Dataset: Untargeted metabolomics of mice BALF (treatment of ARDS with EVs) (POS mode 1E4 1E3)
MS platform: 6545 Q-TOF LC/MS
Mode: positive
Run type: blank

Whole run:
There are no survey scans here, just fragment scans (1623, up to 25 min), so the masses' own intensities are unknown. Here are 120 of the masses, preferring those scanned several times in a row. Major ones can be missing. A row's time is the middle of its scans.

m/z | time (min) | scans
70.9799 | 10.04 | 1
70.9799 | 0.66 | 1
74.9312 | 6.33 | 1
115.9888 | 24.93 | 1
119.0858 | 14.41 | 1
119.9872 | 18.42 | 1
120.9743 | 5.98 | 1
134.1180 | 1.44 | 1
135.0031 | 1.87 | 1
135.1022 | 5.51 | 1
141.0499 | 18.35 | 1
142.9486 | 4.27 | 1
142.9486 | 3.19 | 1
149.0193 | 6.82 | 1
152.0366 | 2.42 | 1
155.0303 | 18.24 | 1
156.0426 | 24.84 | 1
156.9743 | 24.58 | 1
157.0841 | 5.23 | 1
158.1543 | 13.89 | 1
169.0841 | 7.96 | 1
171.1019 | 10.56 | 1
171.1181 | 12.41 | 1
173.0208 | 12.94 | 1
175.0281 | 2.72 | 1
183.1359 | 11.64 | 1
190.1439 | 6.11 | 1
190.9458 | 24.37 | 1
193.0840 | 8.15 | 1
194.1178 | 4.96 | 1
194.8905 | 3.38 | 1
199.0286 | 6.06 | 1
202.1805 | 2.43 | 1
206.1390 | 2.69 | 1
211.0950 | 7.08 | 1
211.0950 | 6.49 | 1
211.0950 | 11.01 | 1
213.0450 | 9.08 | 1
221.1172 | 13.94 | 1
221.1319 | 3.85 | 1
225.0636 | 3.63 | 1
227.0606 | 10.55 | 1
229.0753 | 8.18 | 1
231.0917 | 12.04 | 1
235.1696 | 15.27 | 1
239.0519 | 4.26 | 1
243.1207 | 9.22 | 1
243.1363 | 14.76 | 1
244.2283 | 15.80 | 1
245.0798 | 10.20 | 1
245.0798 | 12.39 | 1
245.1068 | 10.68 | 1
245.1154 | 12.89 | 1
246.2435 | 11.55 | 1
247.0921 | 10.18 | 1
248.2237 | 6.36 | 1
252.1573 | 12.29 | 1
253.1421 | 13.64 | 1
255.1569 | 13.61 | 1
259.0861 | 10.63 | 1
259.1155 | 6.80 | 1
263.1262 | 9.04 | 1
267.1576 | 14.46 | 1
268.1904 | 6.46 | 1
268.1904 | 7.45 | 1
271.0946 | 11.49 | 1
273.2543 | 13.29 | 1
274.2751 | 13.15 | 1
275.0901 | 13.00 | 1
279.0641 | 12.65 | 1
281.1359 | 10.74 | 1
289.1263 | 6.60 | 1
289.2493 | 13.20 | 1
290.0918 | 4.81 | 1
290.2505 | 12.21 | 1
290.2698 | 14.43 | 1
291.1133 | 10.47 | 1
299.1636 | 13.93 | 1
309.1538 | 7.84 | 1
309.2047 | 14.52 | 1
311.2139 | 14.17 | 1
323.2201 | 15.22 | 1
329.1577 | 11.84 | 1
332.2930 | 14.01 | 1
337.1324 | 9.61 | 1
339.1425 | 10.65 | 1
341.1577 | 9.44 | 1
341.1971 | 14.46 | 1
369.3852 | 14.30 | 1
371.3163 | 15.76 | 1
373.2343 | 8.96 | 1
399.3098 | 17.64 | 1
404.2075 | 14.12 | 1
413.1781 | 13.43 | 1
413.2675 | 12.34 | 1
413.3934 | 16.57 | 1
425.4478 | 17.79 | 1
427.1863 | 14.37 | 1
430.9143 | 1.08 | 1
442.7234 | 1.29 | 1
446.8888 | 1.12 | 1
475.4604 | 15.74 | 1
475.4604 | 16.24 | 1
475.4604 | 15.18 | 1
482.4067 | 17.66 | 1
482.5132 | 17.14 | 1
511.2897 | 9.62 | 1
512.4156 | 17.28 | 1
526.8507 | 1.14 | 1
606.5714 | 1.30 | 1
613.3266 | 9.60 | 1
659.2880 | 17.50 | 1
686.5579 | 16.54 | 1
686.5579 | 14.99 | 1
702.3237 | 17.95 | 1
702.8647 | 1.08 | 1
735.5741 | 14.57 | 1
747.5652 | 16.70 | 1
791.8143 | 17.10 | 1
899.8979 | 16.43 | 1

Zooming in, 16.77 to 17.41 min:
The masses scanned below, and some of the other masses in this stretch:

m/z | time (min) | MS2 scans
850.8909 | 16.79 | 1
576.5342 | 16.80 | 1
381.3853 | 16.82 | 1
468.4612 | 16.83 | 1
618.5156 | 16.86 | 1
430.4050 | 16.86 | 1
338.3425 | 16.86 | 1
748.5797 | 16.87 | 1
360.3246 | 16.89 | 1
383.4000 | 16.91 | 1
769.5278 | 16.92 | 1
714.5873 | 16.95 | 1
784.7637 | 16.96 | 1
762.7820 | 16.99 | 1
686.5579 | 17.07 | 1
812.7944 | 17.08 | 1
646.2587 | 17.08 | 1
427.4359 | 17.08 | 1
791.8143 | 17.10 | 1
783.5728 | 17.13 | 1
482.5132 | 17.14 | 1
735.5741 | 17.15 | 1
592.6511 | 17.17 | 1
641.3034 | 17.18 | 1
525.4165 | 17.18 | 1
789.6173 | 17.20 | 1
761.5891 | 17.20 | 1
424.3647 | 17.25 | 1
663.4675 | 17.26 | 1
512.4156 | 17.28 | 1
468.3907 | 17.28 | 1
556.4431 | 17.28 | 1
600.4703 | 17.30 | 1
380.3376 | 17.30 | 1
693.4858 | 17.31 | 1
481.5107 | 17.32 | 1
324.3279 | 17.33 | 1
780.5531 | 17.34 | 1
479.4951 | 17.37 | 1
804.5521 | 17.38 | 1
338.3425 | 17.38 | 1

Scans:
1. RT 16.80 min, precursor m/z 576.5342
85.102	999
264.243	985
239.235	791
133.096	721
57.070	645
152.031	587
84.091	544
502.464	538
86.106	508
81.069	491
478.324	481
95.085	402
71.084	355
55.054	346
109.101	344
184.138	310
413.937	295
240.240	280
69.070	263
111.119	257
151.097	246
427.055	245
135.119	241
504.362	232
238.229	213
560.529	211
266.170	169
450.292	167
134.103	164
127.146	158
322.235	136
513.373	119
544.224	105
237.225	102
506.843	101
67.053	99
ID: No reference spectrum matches. No confident formula.

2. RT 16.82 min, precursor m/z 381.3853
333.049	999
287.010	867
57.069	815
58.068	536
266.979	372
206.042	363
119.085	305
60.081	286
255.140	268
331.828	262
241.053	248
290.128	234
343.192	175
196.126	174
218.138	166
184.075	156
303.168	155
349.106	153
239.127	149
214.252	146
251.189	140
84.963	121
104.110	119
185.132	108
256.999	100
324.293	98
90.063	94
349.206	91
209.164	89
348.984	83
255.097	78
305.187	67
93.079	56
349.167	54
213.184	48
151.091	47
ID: Ion formula probably C24H49N2O+. Another ion of the same compound would help confirm this. Much of the strong signal is not assigned to this ion.

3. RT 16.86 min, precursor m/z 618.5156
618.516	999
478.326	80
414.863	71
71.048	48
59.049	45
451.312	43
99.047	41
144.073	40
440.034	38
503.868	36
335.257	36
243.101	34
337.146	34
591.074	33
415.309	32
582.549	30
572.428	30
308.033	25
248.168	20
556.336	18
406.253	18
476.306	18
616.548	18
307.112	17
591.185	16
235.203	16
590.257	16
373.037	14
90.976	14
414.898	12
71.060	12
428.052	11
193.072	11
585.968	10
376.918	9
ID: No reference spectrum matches. No confident formula.

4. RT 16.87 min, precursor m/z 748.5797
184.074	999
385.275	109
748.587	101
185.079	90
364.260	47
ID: Likely the lipid PC 33:0 (C41H82NO8P, [M+H]+).
Peak assignments: 184.074 = C5H15NO4P+; 748.587 = precursor

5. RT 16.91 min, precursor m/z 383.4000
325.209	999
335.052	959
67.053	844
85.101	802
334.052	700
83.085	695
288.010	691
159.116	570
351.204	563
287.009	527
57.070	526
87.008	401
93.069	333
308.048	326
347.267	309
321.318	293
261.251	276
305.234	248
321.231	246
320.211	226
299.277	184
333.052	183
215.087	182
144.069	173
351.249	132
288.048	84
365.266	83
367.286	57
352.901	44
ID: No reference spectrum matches. No confident formula.

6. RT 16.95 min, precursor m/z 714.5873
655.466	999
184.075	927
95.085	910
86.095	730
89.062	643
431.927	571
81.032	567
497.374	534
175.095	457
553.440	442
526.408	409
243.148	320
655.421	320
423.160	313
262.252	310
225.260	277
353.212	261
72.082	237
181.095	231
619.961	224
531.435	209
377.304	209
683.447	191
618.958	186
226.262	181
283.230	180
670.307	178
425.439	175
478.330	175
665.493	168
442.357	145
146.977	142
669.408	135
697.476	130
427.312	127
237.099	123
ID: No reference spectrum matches. No confident formula.

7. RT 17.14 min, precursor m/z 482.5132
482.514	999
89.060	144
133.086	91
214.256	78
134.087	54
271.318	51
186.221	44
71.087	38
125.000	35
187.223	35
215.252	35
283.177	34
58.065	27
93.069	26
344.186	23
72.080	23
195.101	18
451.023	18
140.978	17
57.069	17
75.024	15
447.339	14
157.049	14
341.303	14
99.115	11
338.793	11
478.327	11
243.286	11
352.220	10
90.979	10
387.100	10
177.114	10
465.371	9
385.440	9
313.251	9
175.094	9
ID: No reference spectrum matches. No confident formula.

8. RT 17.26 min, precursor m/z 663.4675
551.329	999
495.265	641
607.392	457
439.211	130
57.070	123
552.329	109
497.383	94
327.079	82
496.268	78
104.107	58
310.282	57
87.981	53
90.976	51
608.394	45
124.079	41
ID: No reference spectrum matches. No confident formula.

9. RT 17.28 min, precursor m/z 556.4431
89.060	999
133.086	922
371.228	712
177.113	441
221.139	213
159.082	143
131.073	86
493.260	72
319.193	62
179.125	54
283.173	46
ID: [M+NH4]+ of C28H58O9; probably Octaethylene glycol monododecyl ether, CCCCCCCCCCCCOCCOCCOCCOCCOCCOCCOCCOCCO or a near isomer. Class: Organooxygen compounds.
Peak assignments: 89.060 = C4H9O2+; 133.086 = C6H13O3+; 159.082 = C11H11O+; 177.113 = C8H17O4+; 221.139 = C10H21O5+; 283.173 = C12H27O7+; 371.228 = C16H35O9+

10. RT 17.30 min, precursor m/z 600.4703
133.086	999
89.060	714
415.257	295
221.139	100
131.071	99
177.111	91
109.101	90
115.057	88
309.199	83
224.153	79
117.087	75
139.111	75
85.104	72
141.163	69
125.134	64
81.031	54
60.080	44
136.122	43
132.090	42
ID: [M+NH4]+ of C30H62O10; probably Polidocanol, CCCCCCCCCCCCOCCOCCOCCOCCOCCOCCOCCOCCOCCO or a near isomer. Class: Organooxygen compounds.
Peak assignments: 89.060 = C4H9O2+; 109.101 = C8H13+; 125.134 = C9H17+; 131.071 = C6H11O3+; 133.086 = C6H13O3+; 139.111 = C9H15O+; 141.163 = C10H21+; 177.111 = C8H17O4+; 221.139 = C10H21O5+; 415.257 = C18H39O10+

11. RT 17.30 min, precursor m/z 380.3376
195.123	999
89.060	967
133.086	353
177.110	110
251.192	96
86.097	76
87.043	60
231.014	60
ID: Tentatively 3,6,9,12-Tetraoxatetracosan-1-ol, CCCCCCCCCCCCOCCOCCOCCOCCO or a related isomer (C20H42O5, [M+NH4]+). Class: Organooxygen compounds.
Peak assignments: 87.043 = C4H7O2+; 195.123 = C8H19O5+

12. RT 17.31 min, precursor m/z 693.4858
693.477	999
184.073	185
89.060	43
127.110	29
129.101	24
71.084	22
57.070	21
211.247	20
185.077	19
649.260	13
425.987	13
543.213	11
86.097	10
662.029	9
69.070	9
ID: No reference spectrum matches. No confident formula.

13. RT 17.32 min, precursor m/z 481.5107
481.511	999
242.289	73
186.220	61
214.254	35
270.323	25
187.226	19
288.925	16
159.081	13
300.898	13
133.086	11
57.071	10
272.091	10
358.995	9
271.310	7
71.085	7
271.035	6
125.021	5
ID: Ion formula probably C31H65N2O+. This scan alone may not settle the call.

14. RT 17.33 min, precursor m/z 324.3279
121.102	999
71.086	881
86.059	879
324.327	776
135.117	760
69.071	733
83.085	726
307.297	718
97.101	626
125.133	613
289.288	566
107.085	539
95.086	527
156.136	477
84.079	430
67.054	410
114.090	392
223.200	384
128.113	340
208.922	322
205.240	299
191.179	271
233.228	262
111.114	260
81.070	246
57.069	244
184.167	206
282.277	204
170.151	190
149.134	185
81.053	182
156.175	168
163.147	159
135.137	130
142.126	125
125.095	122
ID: A weak lead: FA 21:1 amide, C21H41NO, [M+H]+.
Peak assignments: 57.069 = C4H9+; 67.054 = C5H7+; 69.071 = C5H9+; 71.086 = C5H11+; 81.070 = C6H9+; 83.085 = C6H11+; 86.059 = C4H8NO+; 95.086 = C7H11+; 97.101 = C7H13+; 107.085 = C8H11+; 114.090 = C6H12NO+; 121.102 = C9H13+; 125.095 = C8H13O+; 125.133 = C9H17+; 135.117 = C10H15+; 149.134 = C11H17+; 156.175 = C10H22N+; 163.147 = C12H19+; 282.277 = C18H36NO+ (loss of C3H6); 289.288 = C21H37+ (loss of H2O + NH3); 307.297 = C21H39O+ (loss of NH3); 324.327 = precursor

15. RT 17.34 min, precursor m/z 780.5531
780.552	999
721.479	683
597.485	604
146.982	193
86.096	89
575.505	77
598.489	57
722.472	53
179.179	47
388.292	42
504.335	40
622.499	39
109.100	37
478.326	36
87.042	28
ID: Ion C42H80NNaO8P+, likely [M+Na]+ of C42H80NO8P; structure open. Class: Glycerophospholipids.
Peak assignments: 86.096 = C5H12N+; 146.982 = C2H5NaO4P+; 179.179 = C13H23+; 388.292 = C19H44NNaO3P+; 721.479 = C39H71NaO8P+ (loss of C3H9N); 722.472 = C38H70NNaO8P+ (loss of C4H10); 780.552 = precursor

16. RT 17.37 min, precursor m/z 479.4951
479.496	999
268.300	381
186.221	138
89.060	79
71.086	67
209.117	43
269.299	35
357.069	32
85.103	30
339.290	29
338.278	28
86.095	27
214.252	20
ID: Ion C31H63N2O+, likely [M+H]+ of C31H62N2O; structure open. This scan alone may not settle the call.
Peak assignments: 71.086 = C5H11+; 86.095 = C5H12N+; 186.221 = C12H28N+; 214.252 = C14H32N+; 268.300 = C18H38N+; 479.496 = precursor
Candidates for C31H62N2O [M+H]+, with the chance of each: CCCCCCCCC=CCCCCCCCCNC(=O)NCCCCCCCCCCCC (in silico): 0.17; other: 0.83

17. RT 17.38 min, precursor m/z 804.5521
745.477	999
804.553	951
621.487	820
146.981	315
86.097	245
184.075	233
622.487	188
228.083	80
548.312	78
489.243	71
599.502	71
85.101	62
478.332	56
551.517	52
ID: Composition C44H80NNaO8P+; not identified further. Class: Glycerophospholipids.
Peak assignments: 85.101 = C6H13+; 86.097 = C5H12N+; 146.981 = C2H5NaO4P+; 548.312 = C28H48NNaO6P+; 745.477 = C41H71NaO8P+ (loss of C3H9N); 804.553 = precursor

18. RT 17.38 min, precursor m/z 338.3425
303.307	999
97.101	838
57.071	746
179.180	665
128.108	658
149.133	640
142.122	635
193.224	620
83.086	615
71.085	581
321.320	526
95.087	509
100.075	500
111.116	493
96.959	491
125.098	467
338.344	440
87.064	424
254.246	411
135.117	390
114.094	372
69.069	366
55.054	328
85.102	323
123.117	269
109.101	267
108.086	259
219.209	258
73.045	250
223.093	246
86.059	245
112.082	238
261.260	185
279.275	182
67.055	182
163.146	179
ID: Ion C22H44NO+, likely [M+H]+ of C22H43NO; structure open.
Peak assignments: 55.054 = C4H7+; 57.071 = C4H9+; 67.055 = C5H7+; 69.069 = C5H9+; 71.085 = C5H11+; 83.086 = C6H11+; 85.102 = C6H13+; 86.059 = C4H8NO+; 95.087 = C7H11+; 97.101 = C7H13+; 100.075 = C5H10NO+; 109.101 = C8H13+; 111.116 = C8H15+; 123.117 = C9H15+; 125.098 = C8H13O+; 128.108 = C7H14NO+; 135.117 = C10H15+; 142.122 = C8H16NO+; 149.133 = C11H17+; 179.180 = C13H23+; 254.246 = C16H32NO+ (loss of C6H12); 261.260 = C19H33+; 303.307 = C22H39+ (loss of H2O + NH3); 338.344 = precursor

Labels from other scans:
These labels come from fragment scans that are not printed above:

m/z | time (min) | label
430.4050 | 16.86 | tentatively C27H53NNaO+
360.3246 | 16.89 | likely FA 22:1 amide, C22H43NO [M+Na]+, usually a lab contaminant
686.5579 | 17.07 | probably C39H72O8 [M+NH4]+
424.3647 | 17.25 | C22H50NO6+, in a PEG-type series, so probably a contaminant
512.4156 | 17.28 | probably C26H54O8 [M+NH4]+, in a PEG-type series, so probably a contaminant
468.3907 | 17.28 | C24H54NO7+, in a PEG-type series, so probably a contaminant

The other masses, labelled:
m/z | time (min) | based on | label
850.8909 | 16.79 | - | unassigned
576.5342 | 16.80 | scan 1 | unassigned
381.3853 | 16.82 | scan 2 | tentatively C24H49N2O+ (the spectrum may be mixed)
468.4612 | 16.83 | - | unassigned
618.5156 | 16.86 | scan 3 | unassigned
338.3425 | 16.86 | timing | probably [M+H]+ of the molecule that gives 360.3246 (likely FA 22:1 amide), usually a lab contaminant
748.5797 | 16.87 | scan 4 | likely PC 33:0, C41H82NO8P [M+H]+
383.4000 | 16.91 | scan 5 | unassigned
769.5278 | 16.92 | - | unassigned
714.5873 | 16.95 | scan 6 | unassigned
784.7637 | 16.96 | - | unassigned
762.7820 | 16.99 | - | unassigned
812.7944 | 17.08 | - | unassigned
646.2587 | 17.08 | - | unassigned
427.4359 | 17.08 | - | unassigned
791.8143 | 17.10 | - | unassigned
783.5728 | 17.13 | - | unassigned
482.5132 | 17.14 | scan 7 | unassigned
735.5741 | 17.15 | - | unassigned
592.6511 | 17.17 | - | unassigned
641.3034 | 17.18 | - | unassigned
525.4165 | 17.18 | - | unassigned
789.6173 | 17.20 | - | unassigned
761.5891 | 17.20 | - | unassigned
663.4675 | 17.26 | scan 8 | unassigned
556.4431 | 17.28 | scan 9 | likely Octaethylene glycol monododecyl ether or an isomer, C28H58O9 [M+NH4]+, usually a lab contaminant
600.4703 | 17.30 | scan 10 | likely Polidocanol or an isomer, C30H62O10 [M+NH4]+, usually a lab contaminant
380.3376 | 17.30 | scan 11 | tentatively 3,6,9,12-Tetraoxatetracosan-1-ol or an isomer, C20H42O5 [M+NH4]+, usually a lab contaminant
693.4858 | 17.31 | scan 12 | unassigned
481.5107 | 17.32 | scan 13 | tentatively C31H65N2O+
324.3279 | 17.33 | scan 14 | tentatively FA 21:1 amide, C21H41NO [M+H]+, usually a lab contaminant
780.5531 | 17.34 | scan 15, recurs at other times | probably C42H80NO8P [M+Na]+ (perhaps background, or a peak's tail)
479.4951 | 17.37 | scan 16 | probably C31H62N2O [M+H]+
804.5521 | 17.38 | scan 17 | C44H80NNaO8P+
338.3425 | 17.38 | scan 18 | probably C22H43NO [M+H]+

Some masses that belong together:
- At 16.89 min, 2 masses probably come from one molecule, likely FA 22:1 amide (C22H43NO), usually a lab contaminant: 360.3246 [M+Na]+ and 338.3425 [M+H]+.